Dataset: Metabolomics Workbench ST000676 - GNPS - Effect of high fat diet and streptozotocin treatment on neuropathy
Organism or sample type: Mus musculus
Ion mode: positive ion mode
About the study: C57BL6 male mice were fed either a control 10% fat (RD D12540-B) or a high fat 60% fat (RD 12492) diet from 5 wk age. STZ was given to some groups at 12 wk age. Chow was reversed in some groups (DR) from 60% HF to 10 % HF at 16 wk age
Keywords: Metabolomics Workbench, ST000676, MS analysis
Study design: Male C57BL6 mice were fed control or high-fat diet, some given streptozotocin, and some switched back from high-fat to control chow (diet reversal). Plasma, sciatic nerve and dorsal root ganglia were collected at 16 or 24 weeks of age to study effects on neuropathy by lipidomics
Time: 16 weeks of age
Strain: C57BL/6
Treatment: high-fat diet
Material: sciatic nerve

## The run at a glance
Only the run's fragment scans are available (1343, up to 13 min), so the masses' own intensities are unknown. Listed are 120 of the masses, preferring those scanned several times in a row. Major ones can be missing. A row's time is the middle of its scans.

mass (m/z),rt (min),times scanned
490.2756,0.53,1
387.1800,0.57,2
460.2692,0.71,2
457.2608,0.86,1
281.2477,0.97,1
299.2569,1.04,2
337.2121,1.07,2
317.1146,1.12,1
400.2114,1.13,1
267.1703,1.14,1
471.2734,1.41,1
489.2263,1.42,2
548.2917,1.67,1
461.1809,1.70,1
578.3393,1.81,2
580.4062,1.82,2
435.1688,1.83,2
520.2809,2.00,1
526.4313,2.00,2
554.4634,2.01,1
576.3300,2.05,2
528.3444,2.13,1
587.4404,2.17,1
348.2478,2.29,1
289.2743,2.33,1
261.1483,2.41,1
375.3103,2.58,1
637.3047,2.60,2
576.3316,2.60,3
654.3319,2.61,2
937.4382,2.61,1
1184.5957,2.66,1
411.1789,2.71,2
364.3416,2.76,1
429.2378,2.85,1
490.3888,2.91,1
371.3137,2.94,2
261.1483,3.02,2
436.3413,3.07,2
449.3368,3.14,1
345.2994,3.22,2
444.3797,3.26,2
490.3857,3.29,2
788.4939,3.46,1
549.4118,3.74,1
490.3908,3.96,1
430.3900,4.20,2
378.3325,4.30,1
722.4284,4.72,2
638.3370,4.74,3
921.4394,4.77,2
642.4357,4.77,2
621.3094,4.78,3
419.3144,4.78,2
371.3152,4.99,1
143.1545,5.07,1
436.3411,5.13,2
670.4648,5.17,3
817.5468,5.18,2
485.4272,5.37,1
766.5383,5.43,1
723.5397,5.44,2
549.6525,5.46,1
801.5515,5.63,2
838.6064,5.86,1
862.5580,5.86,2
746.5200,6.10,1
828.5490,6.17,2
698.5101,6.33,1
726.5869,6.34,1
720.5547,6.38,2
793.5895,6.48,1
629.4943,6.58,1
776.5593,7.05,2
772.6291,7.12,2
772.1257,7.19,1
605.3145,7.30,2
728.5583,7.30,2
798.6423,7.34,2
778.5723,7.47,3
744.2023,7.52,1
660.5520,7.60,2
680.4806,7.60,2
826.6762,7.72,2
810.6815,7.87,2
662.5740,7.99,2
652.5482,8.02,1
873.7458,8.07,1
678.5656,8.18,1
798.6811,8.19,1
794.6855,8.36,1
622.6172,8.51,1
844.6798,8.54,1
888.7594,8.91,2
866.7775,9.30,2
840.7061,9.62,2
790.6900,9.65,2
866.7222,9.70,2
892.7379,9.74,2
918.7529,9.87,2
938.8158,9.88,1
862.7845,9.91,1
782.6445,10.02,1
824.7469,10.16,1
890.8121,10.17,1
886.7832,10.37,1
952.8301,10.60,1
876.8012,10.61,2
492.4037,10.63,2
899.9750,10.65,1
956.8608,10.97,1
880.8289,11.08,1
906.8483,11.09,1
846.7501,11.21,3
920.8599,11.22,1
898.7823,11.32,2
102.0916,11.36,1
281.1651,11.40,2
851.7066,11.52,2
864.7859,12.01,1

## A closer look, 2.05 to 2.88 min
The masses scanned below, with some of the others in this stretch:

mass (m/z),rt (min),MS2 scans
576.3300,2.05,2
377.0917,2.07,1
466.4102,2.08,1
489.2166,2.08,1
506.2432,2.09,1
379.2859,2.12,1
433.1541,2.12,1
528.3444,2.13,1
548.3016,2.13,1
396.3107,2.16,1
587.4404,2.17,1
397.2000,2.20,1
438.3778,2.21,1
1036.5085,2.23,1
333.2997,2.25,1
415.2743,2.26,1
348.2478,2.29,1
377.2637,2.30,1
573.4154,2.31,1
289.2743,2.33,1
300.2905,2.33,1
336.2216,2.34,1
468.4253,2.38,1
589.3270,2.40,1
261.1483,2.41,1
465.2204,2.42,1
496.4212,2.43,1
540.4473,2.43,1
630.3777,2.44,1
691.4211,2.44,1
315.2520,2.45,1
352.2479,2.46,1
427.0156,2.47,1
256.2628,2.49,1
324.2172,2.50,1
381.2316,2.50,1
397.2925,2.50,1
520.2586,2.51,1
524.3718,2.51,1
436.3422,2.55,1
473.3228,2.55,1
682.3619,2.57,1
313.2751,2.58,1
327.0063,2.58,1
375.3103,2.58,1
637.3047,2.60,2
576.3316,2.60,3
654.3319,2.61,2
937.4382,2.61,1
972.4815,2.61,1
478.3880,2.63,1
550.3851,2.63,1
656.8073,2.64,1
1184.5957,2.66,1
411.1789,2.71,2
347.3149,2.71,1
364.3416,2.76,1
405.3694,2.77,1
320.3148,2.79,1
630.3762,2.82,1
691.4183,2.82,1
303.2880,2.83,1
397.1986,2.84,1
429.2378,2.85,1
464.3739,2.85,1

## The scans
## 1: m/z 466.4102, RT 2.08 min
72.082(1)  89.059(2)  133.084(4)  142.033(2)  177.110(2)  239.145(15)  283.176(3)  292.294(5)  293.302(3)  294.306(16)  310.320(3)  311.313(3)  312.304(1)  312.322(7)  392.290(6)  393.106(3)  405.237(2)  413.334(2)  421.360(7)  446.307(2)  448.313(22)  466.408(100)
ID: Low-mass fragments fit 89.059 C4H9O2+, 72.082 C4H10N+.

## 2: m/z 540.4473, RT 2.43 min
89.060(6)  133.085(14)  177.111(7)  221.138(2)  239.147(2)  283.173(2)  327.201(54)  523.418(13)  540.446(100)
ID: C28H62NO8+; most likely C28H58O8 as [M+NH4]+. No structure assigned. Confidence 0.87.
Peak formulas, by exact mass:
540.446 C28H62NO8+ (precursor)
523.418 C28H59O8+ (loss of NH3)
327.201 C14H31O8+
Ranked candidates for C28H58O8 [M+NH4]+:
CCCCCCCCCCCCCCOCCOCCOCCOCCOCCOCCOCCO, p=0.26
CCCCCCCCCCCCC(C)OCCOCCOCCOCCOCCOCCOCCO (in silico), p=0.06
other, p=0.68

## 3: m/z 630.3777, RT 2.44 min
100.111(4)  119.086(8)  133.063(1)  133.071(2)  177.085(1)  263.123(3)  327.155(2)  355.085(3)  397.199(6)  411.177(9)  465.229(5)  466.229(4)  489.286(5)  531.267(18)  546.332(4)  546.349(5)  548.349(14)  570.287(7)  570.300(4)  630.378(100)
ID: Low-mass fragments fit 119.086 C9H11+, 100.111 C6H14N+.

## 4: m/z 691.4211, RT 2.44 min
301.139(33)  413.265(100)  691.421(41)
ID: Tentative composition C40H60NaO8+. Confidence 0.65.
Peak formulas, by exact mass:
691.421 C40H60NaO8+ (precursor)
413.265 C24H38NaO4+
301.139 C16H22NaO4+

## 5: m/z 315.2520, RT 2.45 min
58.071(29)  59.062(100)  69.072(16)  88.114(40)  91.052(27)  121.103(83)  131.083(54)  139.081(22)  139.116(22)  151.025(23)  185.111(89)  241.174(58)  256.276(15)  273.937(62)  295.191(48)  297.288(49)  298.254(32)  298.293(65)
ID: Tentative composition C18H35O4+.

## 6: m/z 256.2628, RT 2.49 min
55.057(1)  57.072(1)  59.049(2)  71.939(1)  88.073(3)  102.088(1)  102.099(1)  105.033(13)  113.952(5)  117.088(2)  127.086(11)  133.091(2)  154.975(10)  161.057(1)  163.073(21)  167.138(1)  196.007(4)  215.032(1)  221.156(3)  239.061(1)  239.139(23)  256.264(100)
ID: Tentative composition C16H34NO+. Another ion of the same compound would help confirm this.

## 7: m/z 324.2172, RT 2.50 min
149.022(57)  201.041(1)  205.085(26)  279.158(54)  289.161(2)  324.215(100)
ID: Ion formula C18H30NO4+; adduct and structure open. This scan alone may not settle the call. Confidence 0.94.
Peak formulas, by exact mass:
324.215 C18H30NO4+ (precursor)
279.158 C16H23O4+ (loss of C2H7N)
149.022 C8H5O3+

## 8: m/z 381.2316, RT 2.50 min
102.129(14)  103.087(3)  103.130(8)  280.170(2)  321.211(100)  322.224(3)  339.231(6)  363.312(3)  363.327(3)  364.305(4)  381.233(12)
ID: Mass differences fit C2H4O2 to 321.211. Low-mass fragments fit 102.129 C6H16N+.

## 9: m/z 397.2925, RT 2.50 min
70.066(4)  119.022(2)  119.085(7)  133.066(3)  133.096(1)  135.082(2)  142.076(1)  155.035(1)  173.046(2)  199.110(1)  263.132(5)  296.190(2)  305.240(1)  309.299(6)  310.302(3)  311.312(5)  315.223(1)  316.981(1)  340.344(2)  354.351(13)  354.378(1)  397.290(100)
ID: Low-mass fragments fit 155.035 C7H7O4+, 133.096 C5H13N2O2+, 70.066 C4H8N+.

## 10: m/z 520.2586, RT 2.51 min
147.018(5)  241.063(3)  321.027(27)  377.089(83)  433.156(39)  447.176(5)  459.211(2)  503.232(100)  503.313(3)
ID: Mass differences fit NH3 to 503.232. Candidate ion formulas, none certain: C33H34N3O3+, score 0.52. If right, neutral C33H33N3O3, [M+H]+. Assuming C33H34N3O3+: assigned ions: 503.232 C33H31N2O3+, 433.156 C28H21N2O3+, 377.089 C24H13N2O3+.

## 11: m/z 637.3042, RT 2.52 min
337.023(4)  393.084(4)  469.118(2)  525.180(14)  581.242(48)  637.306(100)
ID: Tentative composition C33H51O8P2+. Another ion of the same compound would help confirm this. Confidence 0.76.
Peak formulas, by exact mass:
637.306 C33H51O8P2+ (precursor)
581.242 C29H43O8P2+ (loss of C4H8)
525.180 C25H35O8P2+
469.118 C21H27O8P2+
393.084 C15H23O8P2+

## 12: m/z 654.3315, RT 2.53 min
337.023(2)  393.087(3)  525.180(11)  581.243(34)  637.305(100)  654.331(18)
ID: Tentatively CC(C)(C)c1ccc(OP2(=O)OCC3(CO2)COP(=O)(Oc2ccc(C(C)(C)C)cc2C(C)(C)C)OC3)c(C(C)(C)C)c1 (C33H50O8P2, [M+NH4]+). Confidence 0.63.
Peak formulas, by exact mass:
654.331 C33H54NO8P2+ (precursor)
637.305 C33H51O8P2+ (loss of NH3)
581.243 C29H43O8P2+ (loss of C4H11N)
525.180 C25H35O8P2+
Ranked candidates for C33H50O8P2 [M+NH4]+:
CC(C)(C)c1ccc(OP2(=O)OCC3(CO2)COP(=O)(Oc2ccc(C(C)(C)C)cc2C(C)(C)C)OC3)c(C(C)(C)C)c1, p=0.63
other, p=0.37

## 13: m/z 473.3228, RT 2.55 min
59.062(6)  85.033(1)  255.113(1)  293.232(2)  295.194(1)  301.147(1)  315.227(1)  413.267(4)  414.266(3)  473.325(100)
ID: Tentative composition C24H50KO6+. Another ion of the same compound would help confirm this.

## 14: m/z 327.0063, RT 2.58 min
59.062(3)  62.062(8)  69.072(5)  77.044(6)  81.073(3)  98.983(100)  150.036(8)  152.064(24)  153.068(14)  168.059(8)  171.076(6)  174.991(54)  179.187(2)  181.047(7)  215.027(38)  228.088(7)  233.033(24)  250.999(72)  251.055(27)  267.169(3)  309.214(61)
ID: Tentatively Tris(1-chloro-2-propyl)phosphate, CC(CCl)OP(=O)(OC(C)CCl)OC(C)CCl or a related isomer (C9H18Cl3O4P, [M+H]+). Confidence 0.51.
Ranked candidates for C9H18Cl3O4P [M+H]+:
Tris(1-chloro-2-propyl)phosphate, CC(CCl)OP(=O)(OC(C)CCl)OC(C)CCl, p=0.10
other, p=0.90

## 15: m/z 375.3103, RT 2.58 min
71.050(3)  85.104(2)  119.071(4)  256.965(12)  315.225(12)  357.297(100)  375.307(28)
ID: Tentative composition C21H43O5+. Another ion of the same compound would help confirm this.

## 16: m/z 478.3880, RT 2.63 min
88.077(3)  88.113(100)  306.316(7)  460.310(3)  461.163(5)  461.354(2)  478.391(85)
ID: Tentative composition C29H52NO4+. Confidence 0.86. Likely class: Steroids and steroid derivatives.
Peak formulas, by exact mass:
478.391 C29H52NO4+ (precursor)
306.316 C21H40N+
88.113 C5H14N+

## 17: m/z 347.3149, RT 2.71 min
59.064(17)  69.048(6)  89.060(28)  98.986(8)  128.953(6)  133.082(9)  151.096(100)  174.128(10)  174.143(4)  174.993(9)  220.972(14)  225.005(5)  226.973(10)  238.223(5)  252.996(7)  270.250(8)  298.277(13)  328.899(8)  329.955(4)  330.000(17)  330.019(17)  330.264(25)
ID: Low-mass fragments fit 89.060 C4H9O2+.

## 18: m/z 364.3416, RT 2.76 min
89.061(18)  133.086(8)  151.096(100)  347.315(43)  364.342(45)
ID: [M+NH4]+ of C20H42O4; probably 2-[2-(2-tetradecoxyethoxy)ethoxy]ethanol, CCCCCCCCCCCCCCOCCOCCOCCO or a near isomer. Confidence 0.72.
Peak formulas, by exact mass:
364.342 C20H46NO4+ (precursor)
347.315 C20H43O4+ (loss of NH3)
151.096 C6H15O4+

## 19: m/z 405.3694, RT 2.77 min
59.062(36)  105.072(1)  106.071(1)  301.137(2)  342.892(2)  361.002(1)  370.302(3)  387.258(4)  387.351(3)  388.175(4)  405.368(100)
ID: Tentative composition C22H49N2O4+. Another ion of the same compound would help confirm this.

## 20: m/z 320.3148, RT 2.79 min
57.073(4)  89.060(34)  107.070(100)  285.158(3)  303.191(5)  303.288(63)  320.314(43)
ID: Tentatively 2-(2-tetradecoxyethoxy)ethanol, CCCCCCCCCCCCCCOCCOCCO or a related isomer (C18H38O3, [M+NH4]+). Confidence 0.62.
Peak formulas, by exact mass:
320.314 C18H42NO3+ (precursor)
303.288 C18H39O3+ (loss of NH3)
107.070 C4H11O3+

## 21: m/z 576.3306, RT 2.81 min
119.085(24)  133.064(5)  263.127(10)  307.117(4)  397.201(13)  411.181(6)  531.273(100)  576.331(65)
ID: Mass differences fit C2H7N to 531.273. Low-mass fragments fit 119.085 C9H11+.

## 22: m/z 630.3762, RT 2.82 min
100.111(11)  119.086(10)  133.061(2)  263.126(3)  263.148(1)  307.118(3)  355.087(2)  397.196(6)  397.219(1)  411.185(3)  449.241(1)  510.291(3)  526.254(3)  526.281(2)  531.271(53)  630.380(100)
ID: Low-mass fragments fit 119.086 C9H11+, 100.111 C6H14N+.

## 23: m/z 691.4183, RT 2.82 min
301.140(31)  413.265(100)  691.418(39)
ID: Tentative composition C40H60NaO8+. This scan alone may not settle the call. Confidence 0.87.
Peak formulas, by exact mass:
691.418 C40H60NaO8+ (precursor)
413.265 C24H38NaO4+
301.140 C16H22NaO4+

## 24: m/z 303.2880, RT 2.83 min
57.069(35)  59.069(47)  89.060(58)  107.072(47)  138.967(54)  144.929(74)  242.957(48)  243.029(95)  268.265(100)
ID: Appears at about the same time as scan 20, and together they fit one molecule, C18H38O3, as [M+NH4]+ there and [M+H]+ here. That would make the ion C18H39O3+.

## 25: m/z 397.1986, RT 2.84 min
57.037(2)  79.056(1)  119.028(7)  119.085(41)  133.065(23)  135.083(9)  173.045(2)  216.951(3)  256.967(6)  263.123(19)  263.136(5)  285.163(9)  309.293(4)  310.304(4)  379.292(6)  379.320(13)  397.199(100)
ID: C24H29O5+; most likely C24H28O5 as [M+H]+. No structure assigned. This scan alone may not settle the call. Confidence 0.78.
Peak formulas, by exact mass:
397.199 C24H29O5+ (precursor)
285.163 C22H21+
173.045 C7H9O5+
133.065 C9H9O+
119.085 C9H11+
Ranked candidates for C24H30O6 [M+H-H2O]+:
Dimethyldibenzylidene sorbitol, Cc1ccc(C2OC3COC(c4ccc(C)c(C)c4)OC3C(C(O)CO)O2)cc1C, p=0.17
Cc1ccc(C)c(C2OC3COC(c4cc(C)ccc4C)OC3C(C(O)CO)O2)c1, p=0.04
other, p=0.79

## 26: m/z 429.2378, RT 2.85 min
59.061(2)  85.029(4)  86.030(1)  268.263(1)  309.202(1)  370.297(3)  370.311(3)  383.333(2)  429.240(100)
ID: Low-mass fragments fit 85.029 C4H5O2+, 59.061 C2H7N2+.

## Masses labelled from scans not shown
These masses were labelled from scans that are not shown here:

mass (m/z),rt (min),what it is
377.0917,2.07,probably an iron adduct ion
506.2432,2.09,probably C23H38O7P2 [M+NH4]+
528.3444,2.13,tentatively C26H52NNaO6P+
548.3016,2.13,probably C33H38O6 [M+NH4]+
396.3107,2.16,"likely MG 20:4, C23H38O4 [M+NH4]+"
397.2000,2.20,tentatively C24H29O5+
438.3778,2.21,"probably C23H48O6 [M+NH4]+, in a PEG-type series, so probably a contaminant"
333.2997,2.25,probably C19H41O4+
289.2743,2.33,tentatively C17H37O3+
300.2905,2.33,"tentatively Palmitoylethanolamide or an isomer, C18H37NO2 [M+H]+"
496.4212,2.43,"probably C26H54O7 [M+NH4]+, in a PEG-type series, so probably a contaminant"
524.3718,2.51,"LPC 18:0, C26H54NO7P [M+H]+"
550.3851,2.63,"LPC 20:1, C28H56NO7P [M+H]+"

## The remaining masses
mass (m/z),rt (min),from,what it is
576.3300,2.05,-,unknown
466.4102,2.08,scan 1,unknown
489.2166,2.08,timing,probably [M+H]+ of the molecule that gives 506.2432 (C23H38O7P2)
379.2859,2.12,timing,probably [M+H]+ of the molecule that gives 396.3107 (likely MG 20:4)
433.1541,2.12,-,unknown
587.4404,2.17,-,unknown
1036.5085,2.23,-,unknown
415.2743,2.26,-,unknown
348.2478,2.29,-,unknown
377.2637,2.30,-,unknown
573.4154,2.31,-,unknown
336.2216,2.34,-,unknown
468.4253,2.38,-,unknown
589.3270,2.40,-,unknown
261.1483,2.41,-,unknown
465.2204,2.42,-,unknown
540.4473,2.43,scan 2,"probably C28H58O8 [M+NH4]+, in a PEG-type series, so probably a contaminant"
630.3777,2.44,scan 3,unknown
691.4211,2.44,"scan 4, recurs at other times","tentatively C40H60NaO8+ (perhaps background, or a peak's tail)"
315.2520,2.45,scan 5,tentatively C18H35O4+
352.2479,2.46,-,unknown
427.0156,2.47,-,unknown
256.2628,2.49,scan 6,tentatively C16H34NO+
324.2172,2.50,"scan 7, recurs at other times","probably C18H30NO4+ (perhaps background, or a peak's tail)"
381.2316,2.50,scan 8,unknown
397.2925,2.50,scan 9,unknown
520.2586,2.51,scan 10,unknown
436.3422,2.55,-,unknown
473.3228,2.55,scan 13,tentatively C24H50KO6+
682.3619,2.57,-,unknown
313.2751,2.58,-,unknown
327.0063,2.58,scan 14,"tentatively Tris(1-chloro-2-propyl)phosphate or an isomer, C9H18Cl3O4P [M+H]+, usually a lab contaminant"
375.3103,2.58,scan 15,tentatively C21H43O5+
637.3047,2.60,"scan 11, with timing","probably [M+H]+ of the molecule that gives 654.3319 (C33H50O8P2), usually a lab contaminant"
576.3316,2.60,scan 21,unknown
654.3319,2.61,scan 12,"tentatively CC(C)(C)c1ccc(OP2(=O)OCC3(CO2)COP(=O)(Oc2ccc(C(C)(C)C)cc2C(C)(C)C)OC3)c(C(C)(C)C)c1, C33H50O8P2 [M+NH4]+, usually a lab contaminant"
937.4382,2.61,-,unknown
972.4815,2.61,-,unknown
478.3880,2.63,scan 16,tentatively C29H52NO4+
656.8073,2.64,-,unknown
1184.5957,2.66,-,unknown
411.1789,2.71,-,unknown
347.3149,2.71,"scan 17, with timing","probably [M+H]+ of the molecule that gives 364.3416 (likely 2-[2-(2-tetradecoxyethoxy)ethoxy]ethanol or an isomer), usually a lab contaminant"
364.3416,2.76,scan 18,"likely 2-[2-(2-tetradecoxyethoxy)ethoxy]ethanol or an isomer, C20H42O4 [M+NH4]+, usually a lab contaminant"
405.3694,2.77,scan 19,tentatively C22H49N2O4+
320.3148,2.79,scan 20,"tentatively 2-(2-tetradecoxyethoxy)ethanol or an isomer, C18H38O3 [M+NH4]+, usually a lab contaminant"
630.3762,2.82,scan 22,unknown
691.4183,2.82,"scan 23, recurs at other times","tentatively C40H60NaO8+ (perhaps background, or a peak's tail)"
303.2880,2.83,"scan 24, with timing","probably [M+H]+ of the molecule that gives 320.3148 (tentatively 2-(2-tetradecoxyethoxy)ethanol or an isomer), usually a lab contaminant"
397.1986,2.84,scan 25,probably C24H28O5 [M+H]+
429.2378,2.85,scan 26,unknown
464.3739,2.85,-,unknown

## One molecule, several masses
- At 2.09 min, 2 masses probably come from one molecule, C23H38O7P2: 506.2432 [M+NH4]+ and 489.2166 [M+H]+.
- At 2.16 min, 2 masses probably come from one molecule, likely MG 20:4 (C23H38O4): 396.3107 [M+NH4]+ and 379.2859 [M+H]+.
- At 2.61 min, 2 masses probably come from one molecule, tentatively CC(C)(C)c1ccc(OP2(=O)OCC3(CO2)COP(=O)(Oc2ccc(C(C)(C)C)cc2C(C)(C)C)OC3)c(C(C)(C)C)c1 (C33H50O8P2), usually a lab contaminant: 654.3319 [M+NH4]+ and 637.3047 [M+H]+.
- At 2.76 min, 2 masses probably come from one molecule, likely 2-[2-(2-tetradecoxyethoxy)ethoxy]ethanol or an isomer (C20H42O4), usually a lab contaminant: 364.3416 [M+NH4]+ and 347.3149 [M+H]+.
- At 2.79 min, 2 masses probably come from one molecule, tentatively 2-(2-tetradecoxyethoxy)ethanol or an isomer (C18H38O3), usually a lab contaminant: 320.3148 [M+NH4]+ and 303.2880 [M+H]+.